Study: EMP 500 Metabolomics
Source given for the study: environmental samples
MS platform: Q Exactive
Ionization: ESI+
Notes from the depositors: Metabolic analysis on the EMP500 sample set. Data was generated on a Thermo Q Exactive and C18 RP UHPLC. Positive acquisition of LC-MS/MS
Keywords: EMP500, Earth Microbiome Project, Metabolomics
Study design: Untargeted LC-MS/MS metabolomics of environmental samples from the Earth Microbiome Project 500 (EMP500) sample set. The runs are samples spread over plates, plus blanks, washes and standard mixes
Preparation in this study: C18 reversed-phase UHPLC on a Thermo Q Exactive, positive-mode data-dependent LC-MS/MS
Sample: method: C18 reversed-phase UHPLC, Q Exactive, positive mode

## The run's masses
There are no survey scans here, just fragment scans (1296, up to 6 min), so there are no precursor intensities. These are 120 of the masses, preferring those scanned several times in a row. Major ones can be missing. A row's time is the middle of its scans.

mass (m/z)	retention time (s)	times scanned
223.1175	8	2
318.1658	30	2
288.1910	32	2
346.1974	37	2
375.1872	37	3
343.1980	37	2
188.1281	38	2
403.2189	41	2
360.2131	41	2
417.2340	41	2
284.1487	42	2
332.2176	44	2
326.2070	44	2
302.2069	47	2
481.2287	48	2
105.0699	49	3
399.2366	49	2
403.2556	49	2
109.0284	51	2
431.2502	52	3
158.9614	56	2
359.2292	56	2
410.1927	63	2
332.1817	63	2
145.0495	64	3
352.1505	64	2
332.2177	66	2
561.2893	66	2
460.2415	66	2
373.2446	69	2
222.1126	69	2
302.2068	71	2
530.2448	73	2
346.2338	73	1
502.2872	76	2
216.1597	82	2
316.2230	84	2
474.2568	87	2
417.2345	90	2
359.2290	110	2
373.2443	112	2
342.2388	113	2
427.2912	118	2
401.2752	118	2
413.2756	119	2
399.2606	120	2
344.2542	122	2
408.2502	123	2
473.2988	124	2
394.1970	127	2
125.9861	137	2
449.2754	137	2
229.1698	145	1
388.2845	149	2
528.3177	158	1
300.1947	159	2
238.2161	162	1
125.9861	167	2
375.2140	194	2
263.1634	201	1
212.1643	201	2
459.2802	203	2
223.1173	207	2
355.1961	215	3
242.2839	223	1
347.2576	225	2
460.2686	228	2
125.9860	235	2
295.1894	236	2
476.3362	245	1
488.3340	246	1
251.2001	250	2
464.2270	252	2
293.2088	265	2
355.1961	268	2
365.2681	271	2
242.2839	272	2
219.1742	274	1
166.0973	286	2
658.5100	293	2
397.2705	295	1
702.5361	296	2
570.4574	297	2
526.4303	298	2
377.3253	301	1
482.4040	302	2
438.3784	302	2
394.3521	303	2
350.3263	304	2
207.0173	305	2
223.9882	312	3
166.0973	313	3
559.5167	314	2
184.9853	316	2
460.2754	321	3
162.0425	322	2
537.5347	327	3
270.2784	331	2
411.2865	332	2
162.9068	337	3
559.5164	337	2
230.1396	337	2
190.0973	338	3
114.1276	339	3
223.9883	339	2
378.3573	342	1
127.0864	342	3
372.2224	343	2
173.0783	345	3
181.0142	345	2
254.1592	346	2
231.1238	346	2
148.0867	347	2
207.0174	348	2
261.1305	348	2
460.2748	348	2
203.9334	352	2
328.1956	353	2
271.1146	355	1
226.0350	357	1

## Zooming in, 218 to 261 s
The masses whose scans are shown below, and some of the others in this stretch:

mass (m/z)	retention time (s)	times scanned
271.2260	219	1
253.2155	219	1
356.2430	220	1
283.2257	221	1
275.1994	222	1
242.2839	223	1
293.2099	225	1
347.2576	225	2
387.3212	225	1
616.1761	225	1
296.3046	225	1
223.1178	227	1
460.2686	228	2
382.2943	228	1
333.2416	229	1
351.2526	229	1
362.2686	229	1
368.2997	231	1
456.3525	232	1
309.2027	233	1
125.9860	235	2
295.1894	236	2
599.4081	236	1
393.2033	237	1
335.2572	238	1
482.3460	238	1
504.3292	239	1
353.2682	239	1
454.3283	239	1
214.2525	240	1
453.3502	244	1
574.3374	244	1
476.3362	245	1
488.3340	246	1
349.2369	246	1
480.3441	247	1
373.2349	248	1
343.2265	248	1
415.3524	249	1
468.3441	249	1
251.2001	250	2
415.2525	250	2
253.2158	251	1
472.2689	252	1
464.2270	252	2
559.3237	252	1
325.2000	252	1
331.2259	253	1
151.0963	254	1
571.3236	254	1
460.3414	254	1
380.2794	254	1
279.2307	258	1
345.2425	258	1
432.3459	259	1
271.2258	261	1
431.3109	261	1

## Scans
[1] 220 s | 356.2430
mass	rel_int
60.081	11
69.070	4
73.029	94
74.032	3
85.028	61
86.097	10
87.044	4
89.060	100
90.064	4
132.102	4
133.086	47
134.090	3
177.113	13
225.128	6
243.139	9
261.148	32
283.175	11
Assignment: CAR 12:2;O, C19H33NO5, [M+H]+; acylcarnitine by its class-specific fragments.
Peak formulas, by exact mass: 261.148: C16H21O3+; 243.139: C16H19O2+; 225.128: C16H17O+; 132.102: C6H14NO2+; 86.097: C5H12N+; 85.028: C4H5O2+; 73.029: C3H5O2+; 60.081: C3H10N+

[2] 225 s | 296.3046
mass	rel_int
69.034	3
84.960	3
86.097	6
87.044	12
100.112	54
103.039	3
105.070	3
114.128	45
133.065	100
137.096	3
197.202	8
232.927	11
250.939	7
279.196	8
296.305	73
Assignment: Fragments with one fitting formula: 114.128 C7H16N+, 100.112 C6H14N+, 87.044 C4H7O2+, 86.097 C5H12N+. Formula: undetermined. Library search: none.

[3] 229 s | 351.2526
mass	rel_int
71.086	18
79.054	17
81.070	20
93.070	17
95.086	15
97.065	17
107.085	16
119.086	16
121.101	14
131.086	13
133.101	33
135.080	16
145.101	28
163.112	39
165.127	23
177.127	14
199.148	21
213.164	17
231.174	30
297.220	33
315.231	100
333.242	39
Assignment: Level 3: related to the [M+H]+ ion of Alfaxalone, CC(=O)C1CCC2C3CCC4CC(O)CCC4(C)C3C(=O)CC12C, with +H2O (+18.0106 Da). That gives C21H35O4+. The scaffold is a hypothesis.
Peak formulas, by exact mass: 333.242: C21H33O3+ (H2O lost); 315.231: C21H31O2+ (2 H2O lost); 297.220: C21H29O+ (3 H2O lost); 231.174: C16H23O+ (C5H12O3 lost); 177.127: C12H17O+ (C9H18O3 lost); 165.127: C11H17O+ (C10H18O3 lost); 163.112: C11H15O+ (C10H20O3 lost); 145.101: C11H13+; 135.080: C9H11O+; 133.101: C10H13+; 131.086: C10H11+; 121.101: C9H13+; 119.086: C9H11+; 107.085: C8H11+; 97.065: C6H9O+; 95.086: C7H11+; 93.070: C7H9+; 81.070: C6H9+; 79.054: C6H7+

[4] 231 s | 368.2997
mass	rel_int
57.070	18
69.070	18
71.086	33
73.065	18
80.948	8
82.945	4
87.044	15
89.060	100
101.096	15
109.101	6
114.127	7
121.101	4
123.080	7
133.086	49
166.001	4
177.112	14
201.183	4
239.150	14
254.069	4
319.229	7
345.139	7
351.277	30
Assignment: Ion C18H42NO6+, likely [M+NH4]+ of C18H38O6; structure open. (p = 0.96). Likely class: Organooxygen compounds.
Possible structures for C18H38O6 [M+NH4]+ (probability): 3,6,9,12,15-Pentaoxatricosan-1-ol, CCCCCCCCOCCOCCOCCOCCOCCO (0.29); CCC(C)CCCCOCCOCCOCCOCCOCCO (0.11); not listed (0.60)
Peak formulas, by exact mass: 239.150: C10H23O6+ (C8H19N lost); 177.112: C8H17O4+; 133.086: C6H13O3+; 123.080: C8H11O+; 121.101: C9H13+; 109.101: C8H13+; 101.096: C6H13O+; 89.060: C4H9O2+; 87.044: C4H7O2+; 73.065: C4H9O+; 71.086: C5H11+; 69.070: C5H9+; 57.070: C4H9+

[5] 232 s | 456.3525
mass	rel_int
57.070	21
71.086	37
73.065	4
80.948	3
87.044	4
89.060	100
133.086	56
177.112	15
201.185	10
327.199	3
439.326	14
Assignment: Ion C22H50NO8+, likely [M+NH4]+ of C22H46O8; structure open. (p = 0.99). Likely class: Organooxygen compounds.
Possible structures for C22H46O8 [M+NH4]+ (probability): CCCCCCCCOCCOCCOCCOCCOCCOCCOCCO (0.47); CCCCC(CC)COCCOCCOCCOCCOCCOCCOCCO (0.09); not listed (0.44)
Peak formulas, by exact mass: 439.326: C22H47O8+ (NH3 lost); 201.185: C12H25O2+; 177.112: C8H17O4+; 133.086: C6H13O3+; 89.060: C4H9O2+; 87.044: C4H7O2+; 71.086: C5H11+; 57.070: C4H9+

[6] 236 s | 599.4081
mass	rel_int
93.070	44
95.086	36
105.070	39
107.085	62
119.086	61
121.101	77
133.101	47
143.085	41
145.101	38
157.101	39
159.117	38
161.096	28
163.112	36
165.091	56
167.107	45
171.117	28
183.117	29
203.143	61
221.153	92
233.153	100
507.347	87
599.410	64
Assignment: Composition C40H55O4+; not identified further. (p = 0.99).
Peak formulas, by exact mass: 599.410: C40H55O4+ (precursor); 507.347: C33H47O4+ (C7H8 lost); 233.153: C15H21O2+; 221.153: C14H21O2+; 203.143: C14H19O+; 183.117: C14H15+; 171.117: C13H15+; 167.107: C10H15O2+; 165.091: C10H13O2+; 163.112: C11H15O+; 161.096: C11H13O+; 159.117: C12H15+; 157.101: C12H13+; 145.101: C11H13+; 143.085: C11H11+; 133.101: C10H13+; 121.101: C9H13+; 119.086: C9H11+; 107.085: C8H11+; 105.070: C8H9+; 95.086: C7H11+; 93.070: C7H9+

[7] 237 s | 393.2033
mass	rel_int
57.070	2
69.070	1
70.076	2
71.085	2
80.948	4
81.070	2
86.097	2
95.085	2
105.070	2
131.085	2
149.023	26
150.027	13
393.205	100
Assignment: Fragments with one fitting formula: 131.085 C10H11+, 105.070 C8H9+, 95.085 C7H11+, 86.097 C5H12N+, 81.070 C6H9+, 71.085 C5H11+, 69.070 C5H9+, 57.070 C4H9+. Formula: undetermined. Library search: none.

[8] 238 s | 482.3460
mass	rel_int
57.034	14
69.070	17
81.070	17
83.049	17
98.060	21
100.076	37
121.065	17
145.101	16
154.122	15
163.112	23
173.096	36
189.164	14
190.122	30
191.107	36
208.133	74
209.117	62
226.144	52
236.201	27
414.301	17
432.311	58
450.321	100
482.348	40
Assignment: Ion formula probably C27H48NO6+. (p = 0.63).
Peak formulas, by exact mass: 482.348: C27H48NO6+ (precursor); 450.321: C26H44NO5+ (CH4O lost); 432.311: C26H42NO4+; 414.301: C26H40NO3+; 236.201: C15H26NO+; 226.144: C12H20NO3+; 209.117: C12H17O3+; 208.133: C12H18NO2+; 191.107: C12H15O2+; 190.122: C12H16NO+; 189.164: C14H21+; 173.096: C12H13O+; 163.112: C11H15O+; 154.122: C9H16NO+; 145.101: C11H13+; 121.065: C8H9O+; 100.076: C5H10NO+; 98.060: C5H8NO+; 83.049: C5H7O+; 81.070: C6H9+; 69.070: C5H9+; 57.034: C3H5O+

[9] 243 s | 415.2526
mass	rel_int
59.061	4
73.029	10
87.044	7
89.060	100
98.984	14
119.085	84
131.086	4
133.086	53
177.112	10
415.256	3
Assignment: [M+H]+ of C18H38O10, probably Nonaethylene glycol, OCCOCCOCCOCCOCCOCCOCCOCCOCCO. (p = 0.87). Likely class: Organooxygen compounds.
Possible structures for C18H38O10 [M+H]+ (probability): Nonaethylene glycol, OCCOCCOCCOCCOCCOCCOCCOCCOCCO (0.87); not listed (0.13)
Peak formulas, by exact mass: 415.256: C18H39O10+ (precursor); 177.112: C8H17O4+ (*CCOCCOCCOCCO); 133.086: C6H13O3+ (*CCOCCOCCO); 131.086: C10H11+; 119.085: C9H11+; 89.060: C4H9O2+ (*CCOCCO); 87.044: C4H7O2+; 73.029: C3H5O2+

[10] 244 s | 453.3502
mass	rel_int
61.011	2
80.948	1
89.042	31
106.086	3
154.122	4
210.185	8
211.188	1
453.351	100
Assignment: Fragments with one fitting formula: 154.122 C9H16NO+, 106.086 C4H12NO2+. Tentative formulas, best first: C26H49N2O2S+, score 0.24. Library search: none.

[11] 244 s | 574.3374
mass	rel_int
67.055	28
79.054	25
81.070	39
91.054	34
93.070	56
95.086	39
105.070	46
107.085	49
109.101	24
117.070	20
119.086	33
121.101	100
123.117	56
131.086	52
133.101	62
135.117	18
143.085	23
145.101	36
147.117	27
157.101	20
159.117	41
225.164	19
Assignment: Ion formula probably C32H48NO8+. (p = 0.53).
Peak formulas, by exact mass: 225.164: C17H21+; 159.117: C12H15+; 157.101: C12H13+; 147.117: C11H15+; 145.101: C11H13+; 143.085: C11H11+; 135.117: C10H15+; 133.101: C10H13+; 131.086: C10H11+; 123.117: C9H15+; 121.101: C9H13+; 119.086: C9H11+; 117.070: C9H9+; 109.101: C8H13+; 107.085: C8H11+; 105.070: C8H9+; 95.086: C7H11+; 93.070: C7H9+; 91.054: C7H7+; 81.070: C6H9+; 79.054: C6H7+; 67.055: C5H7+

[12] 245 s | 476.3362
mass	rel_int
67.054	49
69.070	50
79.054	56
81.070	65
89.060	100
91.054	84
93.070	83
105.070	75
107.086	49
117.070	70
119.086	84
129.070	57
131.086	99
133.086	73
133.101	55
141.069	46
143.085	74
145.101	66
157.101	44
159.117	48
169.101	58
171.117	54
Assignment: Composition C28H46NO5+; not identified further. (p = 0.99).
Peak formulas, by exact mass: 171.117: C13H15+; 169.101: C13H13+; 159.117: C12H15+; 157.101: C12H13+; 145.101: C11H13+; 143.085: C11H11+; 141.069: C11H9+; 133.101: C10H13+; 131.086: C10H11+; 129.070: C10H9+; 119.086: C9H11+; 117.070: C9H9+; 107.086: C8H11+; 105.070: C8H9+; 93.070: C7H9+; 91.054: C7H7+; 81.070: C6H9+; 79.054: C6H7+; 69.070: C5H9+; 67.054: C5H7+

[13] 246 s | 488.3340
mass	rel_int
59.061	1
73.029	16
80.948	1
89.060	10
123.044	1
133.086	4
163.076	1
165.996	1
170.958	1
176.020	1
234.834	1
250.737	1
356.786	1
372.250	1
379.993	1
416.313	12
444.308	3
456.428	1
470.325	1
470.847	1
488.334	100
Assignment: Composition C27H47NNaO5+; not identified further. Another ion of the same compound would help confirm this. (p = 0.97).
Peak formulas, by exact mass: 488.334: C27H47NNaO5+ (precursor); 470.325: C27H45NNaO4+ (H2O lost); 444.308: C25H43NNaO4+ (C2H4O lost); 416.313: C24H43NNaO3+ (C3H4O2 lost); 372.250: C21H35NNaO3+ (C6H12O2 lost); 163.076: C10H11O2+; 123.044: C7H7O2+; 73.029: C3H5O2+

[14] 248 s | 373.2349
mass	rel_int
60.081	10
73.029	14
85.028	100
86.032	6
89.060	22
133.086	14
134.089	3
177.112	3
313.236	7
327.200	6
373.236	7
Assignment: Composition C21H34NaO4+; not identified further. Another ion of the same compound would help confirm this. (p = 0.92).
Peak formulas, by exact mass: 373.236: C21H34NaO4+ (precursor); 313.236: C18H33O4+ (C3HNa lost); 85.028: C4H5O2+; 73.029: C3H5O2+

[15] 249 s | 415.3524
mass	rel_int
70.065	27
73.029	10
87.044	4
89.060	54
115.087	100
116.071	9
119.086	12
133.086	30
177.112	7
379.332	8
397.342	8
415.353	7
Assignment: Ion C23H47N2O4+, likely [M+H]+ of C23H46N2O4; structure open. (p = 0.94).
Possible structures for C23H46N2O4 [M+H]+ (probability): 3-hydroxyoctadecanoyl ornithine, CCCCCCCCCCCCCCCC(O)CC(=O)NC(CCCN)C(=O)O (0.19); not listed (0.81)
Peak formulas, by exact mass: 415.353: C23H47N2O4+ (precursor); 397.342: C23H45N2O3+ (H2O lost); 379.332: C23H43N2O2+ (2 H2O lost); 119.086: C9H11+; 116.071: C5H10NO2+; 115.087: C5H11N2O+; 87.044: C4H7O2+; 73.029: C3H5O2+; 70.065: C4H8N+

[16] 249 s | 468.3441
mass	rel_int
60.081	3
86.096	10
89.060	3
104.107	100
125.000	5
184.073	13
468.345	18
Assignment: Probably LPC O-15:0, C23H50NO6P, as [M+H]+. (p = 0.85).
Peak formulas, by exact mass: 468.345: C23H51NO6P+ (precursor); 184.073: C5H15NO4P+; 125.000: C2H6O4P+; 104.107: C5H14NO+; 86.096: C5H12N+

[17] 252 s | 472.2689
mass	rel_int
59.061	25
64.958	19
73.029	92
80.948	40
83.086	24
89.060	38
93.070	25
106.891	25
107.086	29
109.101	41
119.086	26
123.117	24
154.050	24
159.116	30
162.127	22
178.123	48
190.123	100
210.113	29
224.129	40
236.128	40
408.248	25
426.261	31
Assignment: Ion formula probably C27H38NO6+. (p = 0.80).
Peak formulas, by exact mass: 236.128: C13H18NO3+; 210.113: C11H16NO3+; 190.123: C12H16NO+; 178.123: C11H16NO+; 162.127: C11H16N+; 159.116: C12H15+; 154.050: C7H8NO3+; 123.117: C9H15+; 119.086: C9H11+; 109.101: C8H13+; 107.086: C8H11+; 93.070: C7H9+; 83.086: C6H11+; 73.029: C3H5O2+

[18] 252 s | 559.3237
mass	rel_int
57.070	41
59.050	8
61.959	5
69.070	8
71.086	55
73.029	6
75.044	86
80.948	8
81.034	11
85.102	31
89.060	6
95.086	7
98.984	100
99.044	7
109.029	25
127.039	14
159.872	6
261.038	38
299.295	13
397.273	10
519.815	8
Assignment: A weak lead: LPI O-16:0, C25H51O11P, [M+H]+. (p = 0.65).
Peak formulas, by exact mass: 397.273: C19H42O6P+ (C6H10O5 lost); 299.295: C19H39O2+; 261.038: C6H14O9P+; 127.039: C6H7O3+; 109.029: C6H5O2+; 99.044: C5H7O2+; 98.984: H4O4P+; 95.086: C7H11+; 89.060: C4H9O2+; 85.102: C6H13+; 81.034: C5H5O+; 75.044: C3H7O2+; 73.029: C3H5O2+; 71.086: C5H11+; 69.070: C5H9+; 59.050: C3H7O+; 57.070: C4H9+

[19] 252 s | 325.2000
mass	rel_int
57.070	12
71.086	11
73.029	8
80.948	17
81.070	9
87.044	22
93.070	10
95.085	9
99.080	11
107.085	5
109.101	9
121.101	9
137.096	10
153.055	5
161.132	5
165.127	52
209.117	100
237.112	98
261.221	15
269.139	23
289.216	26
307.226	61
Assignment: Ion formula probably C18H29O5+. (p = 0.54).
Peak formulas, by exact mass: 269.139: C14H21O5+ (C4H8 lost); 237.112: C13H17O4+ (C5H12O lost); 209.117: C12H17O3+ (C6H12O2 lost); 165.127: C11H17O+ (C7H12O4 lost); 161.132: C12H17+ (C6H12O5 lost); 153.055: C8H9O3+ (C10H20O2 lost); 137.096: C9H13O+ (C9H16O4 lost); 121.101: C9H13+; 109.101: C8H13+; 107.085: C8H11+; 99.080: C6H11O+; 95.085: C7H11+; 93.070: C7H9+; 87.044: C4H7O2+; 81.070: C6H9+; 73.029: C3H5O2+; 71.086: C5H11+; 57.070: C4H9+

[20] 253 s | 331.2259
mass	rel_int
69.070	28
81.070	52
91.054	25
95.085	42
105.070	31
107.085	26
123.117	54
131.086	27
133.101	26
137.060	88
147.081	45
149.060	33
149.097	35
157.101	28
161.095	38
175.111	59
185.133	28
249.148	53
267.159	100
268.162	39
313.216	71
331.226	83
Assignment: Composition C21H31O3+; not identified further. (p = 1.00).
Possible structures for C21H30O3 [M+H]+ (probability): Bezisterim, C#CC1(O)CCC2C3C(O)C=C4CC(O)CCC4(C)C3CCC21C (0.14); 18-hydroxyvoucapan-19-al, CC1c2ccoc2CC2C1CCC1C(CO)(CC=O)CCCC21C (0.04); 4beta,5beta-Epoxypregnane-3,20-dione, CC(=O)C1CCC2C3CCC45OC4C(=O)CCC5(C)C3CCC12C (0.04); CCC(C)=CC(=O)OC1CCC2Cc3occ(C)c3CC2(C)C1C (0.03); not listed (0.75)
Peak formulas, by exact mass: 331.226: C21H31O3+ (precursor); 313.216: C21H29O2+ (H2O lost); 249.148: C15H21O3+ (C6H10 lost); 185.133: C14H17+ (C7H14O3 lost); 175.111: C12H15O+ (C9H16O2 lost); 161.095: C11H13O+ (C10H18O2 lost); 157.101: C12H13+ (C9H18O3 lost); 149.097: C10H13O+ (C11H18O2 lost); 149.060: C9H9O2+ (C12H22O lost); 147.081: C10H11O+ (C11H20O2 lost); 137.060: C8H9O2+ (C13H22O lost); 133.101: C10H13+ (C11H18O3 lost); 131.086: C10H11+; 123.117: C9H15+; 107.085: C8H11+; 105.070: C8H9+; 95.085: C7H11+; 91.054: C7H7+; 81.070: C6H9+; 69.070: C5H9+

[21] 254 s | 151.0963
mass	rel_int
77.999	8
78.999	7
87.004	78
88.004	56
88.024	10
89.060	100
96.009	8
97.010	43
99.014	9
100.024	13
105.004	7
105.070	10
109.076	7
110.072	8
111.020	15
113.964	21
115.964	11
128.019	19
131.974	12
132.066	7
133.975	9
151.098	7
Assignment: [M+H]+ of C6H14O4, probably Triethylene glycol, OCCOCCOCCO. Some main peaks are unassigned, so the spectrum may be mixed.

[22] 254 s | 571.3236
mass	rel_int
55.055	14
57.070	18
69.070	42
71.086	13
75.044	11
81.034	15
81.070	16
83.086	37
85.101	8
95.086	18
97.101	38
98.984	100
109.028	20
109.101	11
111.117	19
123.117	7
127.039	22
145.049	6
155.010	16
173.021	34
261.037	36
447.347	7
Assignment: Ion formula probably C26H52O11P+. (p = 0.63).
Peak formulas, by exact mass: 261.037: C6H14O9P+; 173.021: C3H10O6P+; 155.010: C3H8O5P+; 145.049: C6H9O4+; 127.039: C6H7O3+; 123.117: C9H15+; 111.117: C8H15+; 109.101: C8H13+; 109.028: C6H5O2+; 98.984: H4O4P+; 97.101: C7H13+; 95.086: C7H11+; 85.101: C6H13+; 83.086: C6H11+; 81.070: C6H9+; 81.034: C5H5O+; 75.044: C3H7O2+; 71.086: C5H11+; 69.070: C5H9+; 57.070: C4H9+; 55.055: C4H7+

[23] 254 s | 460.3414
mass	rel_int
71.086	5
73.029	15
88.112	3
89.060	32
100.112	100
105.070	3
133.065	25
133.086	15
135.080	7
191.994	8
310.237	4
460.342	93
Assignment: Ion formula probably C28H46NO4+. (p = 0.84).
Possible structures for C28H45NO4 [M+H]+ (probability): CCCCC(NC)C(=O)OC1CC2(C)C(C(C)=O)CCC2C2CCC3CC4OC4CC3(C)C12 (0.38); CCCCN(C)CC(=O)OC1CC2(C)C(C(C)=O)CCC2C2CCC3CC4OC4CC3(C)C12 (0.19); not listed (0.43)
Peak formulas, by exact mass: 460.342: C28H46NO4+ (precursor); 310.237: C18H32NO3+ (C10H14O lost); 135.080: C9H11O+; 133.065: C9H9O+; 100.112: C6H14N+; 73.029: C3H5O2+; 71.086: C5H11+

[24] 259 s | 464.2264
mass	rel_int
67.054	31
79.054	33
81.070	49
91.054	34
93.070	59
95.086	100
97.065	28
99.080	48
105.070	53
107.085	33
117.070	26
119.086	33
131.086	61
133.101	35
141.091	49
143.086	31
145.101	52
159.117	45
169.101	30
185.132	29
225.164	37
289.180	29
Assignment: Fragments with one fitting formula: 169.101 C13H13+, 159.117 C12H15+, 145.101 C11H13+, 143.086 C11H11+, 141.091 C8H13O2+, 133.101 C10H13+, 131.086 C10H11+, 119.086 C9H11+, 117.070 C9H9+, 107.085 C8H11+, 105.070 C8H9+, 99.080 C6H11O+, 97.065 C6H9O+, 95.086 C7H11+, 93.070 C7H9+, 91.054 C7H7+, 81.070 C6H9+, 79.054 C6H7+, 67.054 C5H7+. Commonly read as 91.054 (benzyl or tropylium), though other structures fit. Tentative formulas, best first: C24H34NO8+, score 0.48. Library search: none.

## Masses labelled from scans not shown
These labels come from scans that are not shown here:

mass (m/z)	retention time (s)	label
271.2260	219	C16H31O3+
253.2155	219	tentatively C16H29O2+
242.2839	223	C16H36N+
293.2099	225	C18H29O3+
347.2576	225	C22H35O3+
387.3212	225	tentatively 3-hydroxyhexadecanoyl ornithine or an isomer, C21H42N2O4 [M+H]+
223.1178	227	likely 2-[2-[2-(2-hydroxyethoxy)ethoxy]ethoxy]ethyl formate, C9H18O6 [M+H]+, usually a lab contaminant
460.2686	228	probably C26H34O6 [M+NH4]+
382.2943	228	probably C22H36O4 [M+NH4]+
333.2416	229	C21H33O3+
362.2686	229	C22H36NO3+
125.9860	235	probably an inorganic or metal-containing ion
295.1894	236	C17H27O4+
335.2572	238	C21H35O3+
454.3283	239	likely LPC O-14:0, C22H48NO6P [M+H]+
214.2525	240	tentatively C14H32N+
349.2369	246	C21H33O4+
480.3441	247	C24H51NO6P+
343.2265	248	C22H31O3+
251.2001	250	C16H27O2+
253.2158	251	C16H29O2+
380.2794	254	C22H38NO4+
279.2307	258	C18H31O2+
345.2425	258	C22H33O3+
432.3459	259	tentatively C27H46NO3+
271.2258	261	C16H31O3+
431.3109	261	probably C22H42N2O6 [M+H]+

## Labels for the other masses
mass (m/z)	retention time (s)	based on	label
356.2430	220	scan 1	CAR 12:2;O, C19H33NO5 [M+H]+
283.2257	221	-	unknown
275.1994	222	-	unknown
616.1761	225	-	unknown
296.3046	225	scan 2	unknown
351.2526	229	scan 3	C21H35O4+
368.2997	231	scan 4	probably C18H38O6 [M+NH4]+
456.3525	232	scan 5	probably C22H46O8 [M+NH4]+
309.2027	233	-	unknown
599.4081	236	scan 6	C40H55O4+
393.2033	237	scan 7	unknown
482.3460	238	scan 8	tentatively C27H48NO6+
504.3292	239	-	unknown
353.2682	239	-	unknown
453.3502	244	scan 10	unknown
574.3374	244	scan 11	tentatively C32H48NO8+
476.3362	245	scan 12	C28H46NO5+
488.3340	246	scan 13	probably C27H47NNaO5+
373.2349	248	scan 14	probably C21H34NaO4+
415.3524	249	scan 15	probably C23H46N2O4 [M+H]+
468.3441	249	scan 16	likely LPC O-15:0, C23H50NO6P [M+H]+
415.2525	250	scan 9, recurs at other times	likely Nonaethylene glycol, C18H38O10 [M+H]+, usually a lab contaminant (perhaps background, or a peak's tail)
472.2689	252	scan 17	tentatively C27H38NO6+
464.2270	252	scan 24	unknown
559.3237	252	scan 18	tentatively LPI O-16:0, C25H51O11P [M+H]+
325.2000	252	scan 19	tentatively C18H29O5+
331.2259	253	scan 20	C21H31O3+
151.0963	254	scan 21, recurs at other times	likely Triethylene glycol, C6H14O4 [M+H]+ (the spectrum may be mixed), usually a lab contaminant (perhaps background, or a peak's tail)
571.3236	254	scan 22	tentatively C26H52O11P+
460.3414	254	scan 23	tentatively C28H46NO4+